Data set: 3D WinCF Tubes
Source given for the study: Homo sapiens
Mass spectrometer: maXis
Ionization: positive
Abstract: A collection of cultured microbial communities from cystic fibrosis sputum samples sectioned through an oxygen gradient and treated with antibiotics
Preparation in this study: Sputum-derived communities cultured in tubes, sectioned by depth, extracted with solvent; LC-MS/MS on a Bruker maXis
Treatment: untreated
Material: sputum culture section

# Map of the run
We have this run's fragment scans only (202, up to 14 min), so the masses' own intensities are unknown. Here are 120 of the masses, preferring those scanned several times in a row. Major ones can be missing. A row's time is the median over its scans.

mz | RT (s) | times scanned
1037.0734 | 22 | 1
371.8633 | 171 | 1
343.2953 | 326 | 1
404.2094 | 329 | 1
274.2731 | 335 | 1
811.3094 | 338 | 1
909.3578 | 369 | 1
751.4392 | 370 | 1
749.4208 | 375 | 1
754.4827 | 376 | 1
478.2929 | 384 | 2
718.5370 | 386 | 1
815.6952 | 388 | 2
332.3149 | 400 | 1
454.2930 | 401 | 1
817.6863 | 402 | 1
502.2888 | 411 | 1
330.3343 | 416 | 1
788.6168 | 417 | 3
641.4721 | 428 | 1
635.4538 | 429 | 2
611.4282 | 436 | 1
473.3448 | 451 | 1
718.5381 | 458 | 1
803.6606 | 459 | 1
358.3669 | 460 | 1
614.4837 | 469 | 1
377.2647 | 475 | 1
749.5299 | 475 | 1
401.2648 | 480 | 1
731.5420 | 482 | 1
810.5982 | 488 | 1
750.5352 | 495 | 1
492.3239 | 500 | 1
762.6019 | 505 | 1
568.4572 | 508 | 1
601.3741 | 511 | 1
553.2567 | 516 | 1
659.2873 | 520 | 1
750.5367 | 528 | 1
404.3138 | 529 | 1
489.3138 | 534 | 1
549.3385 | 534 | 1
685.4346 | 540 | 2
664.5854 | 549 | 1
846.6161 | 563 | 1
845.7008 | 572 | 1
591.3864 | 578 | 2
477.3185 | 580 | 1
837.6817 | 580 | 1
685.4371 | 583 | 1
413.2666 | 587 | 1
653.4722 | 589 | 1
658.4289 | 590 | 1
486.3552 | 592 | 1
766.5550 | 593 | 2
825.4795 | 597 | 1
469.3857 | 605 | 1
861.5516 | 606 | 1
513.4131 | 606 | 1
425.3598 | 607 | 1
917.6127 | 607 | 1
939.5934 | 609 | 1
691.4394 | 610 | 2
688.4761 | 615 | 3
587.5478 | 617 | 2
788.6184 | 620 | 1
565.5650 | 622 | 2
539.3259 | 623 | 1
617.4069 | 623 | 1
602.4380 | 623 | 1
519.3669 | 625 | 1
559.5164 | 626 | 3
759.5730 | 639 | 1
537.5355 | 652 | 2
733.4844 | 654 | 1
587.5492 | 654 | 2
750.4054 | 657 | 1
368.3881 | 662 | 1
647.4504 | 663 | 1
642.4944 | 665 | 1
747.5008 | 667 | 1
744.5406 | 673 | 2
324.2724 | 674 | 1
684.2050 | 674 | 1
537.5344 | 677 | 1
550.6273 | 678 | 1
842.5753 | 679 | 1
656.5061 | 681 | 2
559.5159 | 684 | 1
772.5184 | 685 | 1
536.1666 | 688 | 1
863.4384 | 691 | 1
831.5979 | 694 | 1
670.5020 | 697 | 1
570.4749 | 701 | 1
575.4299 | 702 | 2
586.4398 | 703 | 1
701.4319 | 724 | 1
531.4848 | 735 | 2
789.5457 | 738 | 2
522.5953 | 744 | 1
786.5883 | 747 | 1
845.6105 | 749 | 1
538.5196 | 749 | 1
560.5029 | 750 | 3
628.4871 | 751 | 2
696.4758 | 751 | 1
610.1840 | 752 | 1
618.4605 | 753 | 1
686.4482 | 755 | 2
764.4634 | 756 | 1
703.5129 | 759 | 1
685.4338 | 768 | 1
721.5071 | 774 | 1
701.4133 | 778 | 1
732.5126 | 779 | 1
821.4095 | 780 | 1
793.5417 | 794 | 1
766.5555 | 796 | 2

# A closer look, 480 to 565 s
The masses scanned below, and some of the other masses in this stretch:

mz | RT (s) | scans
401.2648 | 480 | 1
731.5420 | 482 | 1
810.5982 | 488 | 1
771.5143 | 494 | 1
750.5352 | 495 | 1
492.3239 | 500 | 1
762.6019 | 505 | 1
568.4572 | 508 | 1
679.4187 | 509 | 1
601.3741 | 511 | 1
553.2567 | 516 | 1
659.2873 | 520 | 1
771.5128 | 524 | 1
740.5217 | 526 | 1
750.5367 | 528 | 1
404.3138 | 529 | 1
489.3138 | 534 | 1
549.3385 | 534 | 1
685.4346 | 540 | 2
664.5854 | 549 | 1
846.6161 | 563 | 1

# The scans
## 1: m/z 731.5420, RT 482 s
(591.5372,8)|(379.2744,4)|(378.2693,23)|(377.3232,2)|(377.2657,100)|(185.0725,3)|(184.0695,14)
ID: Composition C42H76NaO8+; not identified further. Estimated probability 0.94.
Peak formulas, by exact mass: 591.5372 C38H71O4+

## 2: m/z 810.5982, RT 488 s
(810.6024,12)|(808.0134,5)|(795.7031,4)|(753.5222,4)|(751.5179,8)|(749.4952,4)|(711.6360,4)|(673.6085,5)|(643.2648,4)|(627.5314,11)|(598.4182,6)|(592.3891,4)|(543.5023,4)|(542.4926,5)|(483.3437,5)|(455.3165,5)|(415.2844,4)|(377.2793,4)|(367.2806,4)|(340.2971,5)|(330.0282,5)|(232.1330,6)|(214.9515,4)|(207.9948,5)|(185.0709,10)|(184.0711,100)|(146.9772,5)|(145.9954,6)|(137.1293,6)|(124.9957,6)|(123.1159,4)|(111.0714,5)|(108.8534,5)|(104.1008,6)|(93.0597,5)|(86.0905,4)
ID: Ion C46H85NO8P+, likely [M+H]+ of C46H84NO8P; structure open. Estimated probability 0.94. Likely class: Glycerophospholipids.
Peak formulas, by exact mass: 123.1159 C9H15+; 232.1330 C14H18NO2+; 340.2971 C24H38N+; 367.2806 C22H39O4+; 415.2844 C26H39O4+; 483.3437 C24H52O7P+; 542.4926 C36H64NO2+; 598.4182 C33H61NO6P+; 627.5314 C41H71O4+; 673.6085 C44H81O4+; 810.6024 C46H85NO8P+ (precursor)

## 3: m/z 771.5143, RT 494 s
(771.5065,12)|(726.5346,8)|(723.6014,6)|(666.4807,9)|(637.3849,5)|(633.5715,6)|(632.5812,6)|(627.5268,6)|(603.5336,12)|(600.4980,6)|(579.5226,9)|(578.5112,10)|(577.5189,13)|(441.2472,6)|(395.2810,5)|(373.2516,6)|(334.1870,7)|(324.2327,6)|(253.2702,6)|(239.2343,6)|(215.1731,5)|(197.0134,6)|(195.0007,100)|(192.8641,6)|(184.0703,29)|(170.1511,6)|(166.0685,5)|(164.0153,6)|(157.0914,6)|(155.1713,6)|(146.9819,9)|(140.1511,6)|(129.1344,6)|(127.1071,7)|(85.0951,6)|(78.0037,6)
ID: Ion C40H77NaO10P+, likely [M+Na]+ of C40H77O10P; structure open. Estimated probability 0.74. Likely class: Glycerophospholipids.
Peak formulas, by exact mass: 146.9819 C2H5NaO4P+; 195.0007 C3H9NaO6P+; 239.2343 C16H31O+; 771.5065 C40H77NaO10P+ (precursor)

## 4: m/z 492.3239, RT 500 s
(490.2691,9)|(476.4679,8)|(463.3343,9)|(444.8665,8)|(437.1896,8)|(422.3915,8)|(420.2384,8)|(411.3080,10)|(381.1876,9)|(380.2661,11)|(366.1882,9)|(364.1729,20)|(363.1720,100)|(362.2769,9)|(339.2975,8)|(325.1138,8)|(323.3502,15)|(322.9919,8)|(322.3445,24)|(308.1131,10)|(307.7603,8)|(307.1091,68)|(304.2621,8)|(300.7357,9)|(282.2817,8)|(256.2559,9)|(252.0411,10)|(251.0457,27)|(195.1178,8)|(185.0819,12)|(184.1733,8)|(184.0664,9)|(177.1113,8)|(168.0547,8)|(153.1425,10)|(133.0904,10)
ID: Tentative composition C28H47NO4P+. This ion alone may not settle the call. Estimated probability 0.71.
Peak formulas, by exact mass: 195.1178 C15H15+; 251.0457 C12H12O4P+; 252.0411 C11H11NO4P+; 304.2621 C20H34NO+; 307.1091 C16H20O4P+; 322.3445 C22H44N+; 363.1720 C20H28O4P+

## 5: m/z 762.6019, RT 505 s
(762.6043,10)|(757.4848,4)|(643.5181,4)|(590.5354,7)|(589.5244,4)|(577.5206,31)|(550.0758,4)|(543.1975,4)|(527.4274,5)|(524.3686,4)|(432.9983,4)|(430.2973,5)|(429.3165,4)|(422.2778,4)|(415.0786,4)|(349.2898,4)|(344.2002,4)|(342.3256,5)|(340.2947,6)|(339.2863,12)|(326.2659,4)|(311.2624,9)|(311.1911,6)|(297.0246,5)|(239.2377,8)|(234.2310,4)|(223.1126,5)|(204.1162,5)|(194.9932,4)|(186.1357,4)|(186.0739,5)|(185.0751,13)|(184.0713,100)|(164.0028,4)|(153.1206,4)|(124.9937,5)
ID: Fragments are those of a phosphatidylcholine. Mass fits PC 34:0, C42H84NO8P, as [M+H]+. Sum composition; the individual chains are not resolved.
Peak formulas, by exact mass: 223.1126 C16H15O+; 239.2377 C16H31O+; 326.2659 C19H36NO3+; 339.2863 C21H39O3+; 762.6043 C42H85NO8P+ (precursor)

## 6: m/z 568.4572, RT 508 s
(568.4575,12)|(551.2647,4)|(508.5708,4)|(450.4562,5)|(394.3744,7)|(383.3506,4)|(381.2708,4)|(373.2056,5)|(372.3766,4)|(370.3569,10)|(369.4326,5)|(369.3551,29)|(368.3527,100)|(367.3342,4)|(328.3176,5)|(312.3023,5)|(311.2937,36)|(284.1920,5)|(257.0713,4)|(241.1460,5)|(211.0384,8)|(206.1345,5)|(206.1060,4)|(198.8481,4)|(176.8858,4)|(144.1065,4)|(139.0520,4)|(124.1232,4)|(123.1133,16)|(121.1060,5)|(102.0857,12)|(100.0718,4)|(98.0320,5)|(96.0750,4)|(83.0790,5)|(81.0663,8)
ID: Tentative composition C33H62NO6+. A better scan would help confirm this. Estimated probability 0.80.
Peak formulas, by exact mass: 311.2937 C20H39O2+; 328.3176 C20H42NO2+; 368.3527 C23H46NO2+; 383.3506 C24H47O3+; 568.4575 C33H62NO6+ (precursor)

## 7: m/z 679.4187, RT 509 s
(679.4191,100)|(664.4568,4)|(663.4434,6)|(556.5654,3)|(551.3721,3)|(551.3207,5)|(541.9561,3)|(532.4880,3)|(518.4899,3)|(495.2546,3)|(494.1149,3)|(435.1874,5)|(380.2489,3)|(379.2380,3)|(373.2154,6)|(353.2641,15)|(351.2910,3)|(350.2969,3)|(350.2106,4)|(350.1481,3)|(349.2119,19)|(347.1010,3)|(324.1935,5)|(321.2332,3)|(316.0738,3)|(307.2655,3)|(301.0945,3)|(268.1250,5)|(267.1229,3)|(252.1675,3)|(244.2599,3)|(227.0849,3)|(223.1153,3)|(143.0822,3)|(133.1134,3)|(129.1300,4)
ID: [M+Na]+ of C39H60O8; best candidate, uncertain: CC(C)(C)c1cc(CCC(=O)OCC(CO)(CO)COC(=O)CCc2cc(C(C)(C)C)c(O)c(C(C)(C)C)c2)cc(C(C)(C)C)c1O. Estimated probability 0.56. Likely class: Benzene and substituted derivatives. This ion alone may not settle the call.
Peak formulas, by exact mass: 223.1153 C9H19O6+; 227.0849 C18H11+; 267.1229 C14H19O5+; 349.2119 C22H30NaO2+; 351.2910 C22H39O3+; 353.2641 C19H38NaO4+; 679.4191 C39H60NaO8+ (precursor)

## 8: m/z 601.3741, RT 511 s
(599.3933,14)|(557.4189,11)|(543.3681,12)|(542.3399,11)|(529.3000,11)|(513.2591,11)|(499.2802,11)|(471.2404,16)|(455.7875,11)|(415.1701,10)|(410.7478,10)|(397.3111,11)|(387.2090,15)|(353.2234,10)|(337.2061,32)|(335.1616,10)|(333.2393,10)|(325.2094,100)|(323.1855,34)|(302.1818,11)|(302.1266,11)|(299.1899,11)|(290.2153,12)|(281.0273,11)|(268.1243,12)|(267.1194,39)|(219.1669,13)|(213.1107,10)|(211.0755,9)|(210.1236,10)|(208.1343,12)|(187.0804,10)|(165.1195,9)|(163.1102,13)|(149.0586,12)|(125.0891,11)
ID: Tentative composition C35H53O8+. A better scan would help confirm this. Some main peaks are unassigned, so the spectrum may be mixed.

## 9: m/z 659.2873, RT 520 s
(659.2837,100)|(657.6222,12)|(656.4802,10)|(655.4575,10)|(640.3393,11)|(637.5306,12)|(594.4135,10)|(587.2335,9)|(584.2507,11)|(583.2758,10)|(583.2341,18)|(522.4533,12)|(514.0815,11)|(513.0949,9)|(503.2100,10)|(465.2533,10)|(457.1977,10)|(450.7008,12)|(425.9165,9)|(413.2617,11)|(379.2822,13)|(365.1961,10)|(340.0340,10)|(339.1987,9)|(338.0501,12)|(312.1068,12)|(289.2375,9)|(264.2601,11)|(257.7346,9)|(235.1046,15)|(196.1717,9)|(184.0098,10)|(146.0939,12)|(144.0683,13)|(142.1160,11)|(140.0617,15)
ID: Formula C32H35FN10O5 ([M+H]+), rings plus double bonds: 20. No structure assigned.
Peak formulas, by exact mass: 140.0617 C6H7FN3+; 584.2507 C30H31FN9O3+ (loss of C2H5NO2); 659.2837 C32H36FN10O5+ (precursor)

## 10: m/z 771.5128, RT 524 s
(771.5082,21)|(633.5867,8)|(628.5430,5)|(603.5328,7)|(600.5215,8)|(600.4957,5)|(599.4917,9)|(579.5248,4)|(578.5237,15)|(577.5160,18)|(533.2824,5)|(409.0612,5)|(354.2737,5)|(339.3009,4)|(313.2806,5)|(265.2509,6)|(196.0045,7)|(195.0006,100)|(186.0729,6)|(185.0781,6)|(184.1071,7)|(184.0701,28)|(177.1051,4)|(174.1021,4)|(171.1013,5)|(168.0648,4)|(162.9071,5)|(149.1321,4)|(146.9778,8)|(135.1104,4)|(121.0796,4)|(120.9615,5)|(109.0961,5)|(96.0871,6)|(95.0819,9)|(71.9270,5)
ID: Ion C40H77NaO10P+, likely [M+Na]+ of C40H77O10P; structure open. Estimated probability 0.74. Likely class: Glycerophospholipids.
Peak formulas, by exact mass: 149.1321 C11H17+; 171.1013 C9H15O3+; 185.0781 C7H14NaO4+; 195.0006 C3H9NaO6P+; 771.5082 C40H77NaO10P+ (precursor)

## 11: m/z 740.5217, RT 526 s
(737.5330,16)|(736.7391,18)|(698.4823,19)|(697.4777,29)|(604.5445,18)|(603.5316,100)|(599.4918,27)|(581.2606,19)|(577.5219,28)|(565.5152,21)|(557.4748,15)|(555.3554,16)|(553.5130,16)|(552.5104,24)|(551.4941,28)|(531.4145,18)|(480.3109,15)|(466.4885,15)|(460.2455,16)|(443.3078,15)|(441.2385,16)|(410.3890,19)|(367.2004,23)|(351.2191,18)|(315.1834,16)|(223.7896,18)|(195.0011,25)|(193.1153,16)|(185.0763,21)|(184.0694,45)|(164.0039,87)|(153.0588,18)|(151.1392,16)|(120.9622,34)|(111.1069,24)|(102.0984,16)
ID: Tentative composition C39H76NNaO8P+. Estimated probability 0.57.
Peak formulas, by exact mass: 185.0763 C7H14NaO4+; 195.0011 C3H9NaO6P+; 441.2385 C21H39NaO6P+; 480.3109 C23H47NO7P+; 577.5219 C37H69O4+; 603.5316 C37H72NaO4+; 697.4777 C37H71NaO8P+ (loss of C2H5N)

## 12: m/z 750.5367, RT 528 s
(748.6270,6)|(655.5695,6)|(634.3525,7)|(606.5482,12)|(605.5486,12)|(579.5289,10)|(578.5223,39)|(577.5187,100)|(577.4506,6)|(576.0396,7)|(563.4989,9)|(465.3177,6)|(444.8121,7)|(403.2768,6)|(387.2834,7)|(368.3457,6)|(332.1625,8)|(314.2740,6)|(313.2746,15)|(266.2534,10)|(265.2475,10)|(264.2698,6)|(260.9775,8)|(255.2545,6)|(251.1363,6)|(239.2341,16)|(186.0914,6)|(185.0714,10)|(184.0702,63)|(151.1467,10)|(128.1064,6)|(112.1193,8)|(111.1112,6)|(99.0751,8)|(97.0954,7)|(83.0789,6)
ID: Tentative composition C43H77NO7P+. A better scan would help confirm this. Estimated probability 0.50.
Peak formulas, by exact mass: 128.1064 C7H14NO+; 151.1467 C11H19+; 186.0914 C12H12NO+; 239.2341 C16H31O+; 264.2698 C18H34N+; 313.2746 C19H37O3+; 563.4989 C36H67O4+; 577.5187 C37H69O4+; 605.5486 C39H73O4+

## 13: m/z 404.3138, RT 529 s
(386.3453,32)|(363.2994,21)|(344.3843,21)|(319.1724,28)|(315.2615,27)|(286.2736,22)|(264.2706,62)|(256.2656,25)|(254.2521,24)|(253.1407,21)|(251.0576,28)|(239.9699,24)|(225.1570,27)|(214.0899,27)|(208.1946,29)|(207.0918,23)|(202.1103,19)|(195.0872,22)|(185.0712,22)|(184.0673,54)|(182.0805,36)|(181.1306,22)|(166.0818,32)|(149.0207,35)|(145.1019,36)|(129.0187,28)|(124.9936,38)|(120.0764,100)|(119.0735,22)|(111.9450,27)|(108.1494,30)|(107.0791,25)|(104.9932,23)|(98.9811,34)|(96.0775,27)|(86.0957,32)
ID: Tentative composition C25H42NO3+. A better scan would help confirm this. Some main peaks are unassigned, so the spectrum may be mixed.

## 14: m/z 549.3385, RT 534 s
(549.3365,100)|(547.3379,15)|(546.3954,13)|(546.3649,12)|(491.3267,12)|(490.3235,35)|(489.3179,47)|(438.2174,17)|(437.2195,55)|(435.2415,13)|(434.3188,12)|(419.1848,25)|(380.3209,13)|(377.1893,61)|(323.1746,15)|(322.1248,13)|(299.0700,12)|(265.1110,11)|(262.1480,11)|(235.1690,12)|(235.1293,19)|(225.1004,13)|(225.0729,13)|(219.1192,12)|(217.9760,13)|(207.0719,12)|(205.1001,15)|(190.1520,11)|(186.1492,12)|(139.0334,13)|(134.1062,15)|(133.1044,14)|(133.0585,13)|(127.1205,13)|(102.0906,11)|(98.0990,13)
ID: Composition C29H50NaO8+; not identified further. A better scan would help confirm this. Some main peaks are unassigned, so the spectrum may be mixed.

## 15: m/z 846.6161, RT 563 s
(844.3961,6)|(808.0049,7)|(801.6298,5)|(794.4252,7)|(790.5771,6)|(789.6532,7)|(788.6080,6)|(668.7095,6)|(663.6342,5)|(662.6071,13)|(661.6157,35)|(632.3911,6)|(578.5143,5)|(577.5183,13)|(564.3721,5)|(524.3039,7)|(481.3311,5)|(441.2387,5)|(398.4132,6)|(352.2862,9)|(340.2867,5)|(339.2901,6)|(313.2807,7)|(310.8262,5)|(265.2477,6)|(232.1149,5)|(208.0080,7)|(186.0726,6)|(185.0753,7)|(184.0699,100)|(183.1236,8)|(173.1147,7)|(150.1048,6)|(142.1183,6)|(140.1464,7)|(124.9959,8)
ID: Tentative composition C46H89NO10P+. A better scan would help confirm this.

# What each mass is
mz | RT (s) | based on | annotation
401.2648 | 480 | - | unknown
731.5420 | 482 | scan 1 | C42H76NaO8+
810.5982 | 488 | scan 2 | probably C46H84NO8P [M+H]+
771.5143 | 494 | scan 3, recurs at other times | probably C40H77O10P [M+Na]+ (perhaps background, or a peak's tail)
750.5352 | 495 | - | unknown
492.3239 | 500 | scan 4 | tentatively C28H47NO4P+
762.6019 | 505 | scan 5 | PC 34:0, C42H84NO8P [M+H]+
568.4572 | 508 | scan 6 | tentatively C33H62NO6+
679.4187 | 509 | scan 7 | tentatively CC(C)(C)c1cc(CCC(=O)OCC(CO)(CO)COC(=O)CCc2cc(C(C)(C)C)c(O)c(C(C)(C)C)c2)cc(C(C)(C)C)c1O, C39H60O8 [M+Na]+, usually a lab contaminant
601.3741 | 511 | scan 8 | tentatively C35H53O8+ (the spectrum may be mixed)
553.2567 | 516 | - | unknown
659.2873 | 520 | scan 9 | probably C32H35FN10O5 [M+H]+
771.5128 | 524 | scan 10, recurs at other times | probably C40H77O10P [M+Na]+ (perhaps background, or a peak's tail)
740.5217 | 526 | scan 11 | tentatively C39H76NNaO8P+
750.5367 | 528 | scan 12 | tentatively C43H77NO7P+
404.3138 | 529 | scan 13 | tentatively C25H42NO3+ (the spectrum may be mixed)
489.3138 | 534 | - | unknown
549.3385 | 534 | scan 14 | probably C29H50NaO8+ (the spectrum may be mixed)
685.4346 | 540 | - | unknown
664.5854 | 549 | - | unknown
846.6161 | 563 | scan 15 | tentatively C46H89NO10P+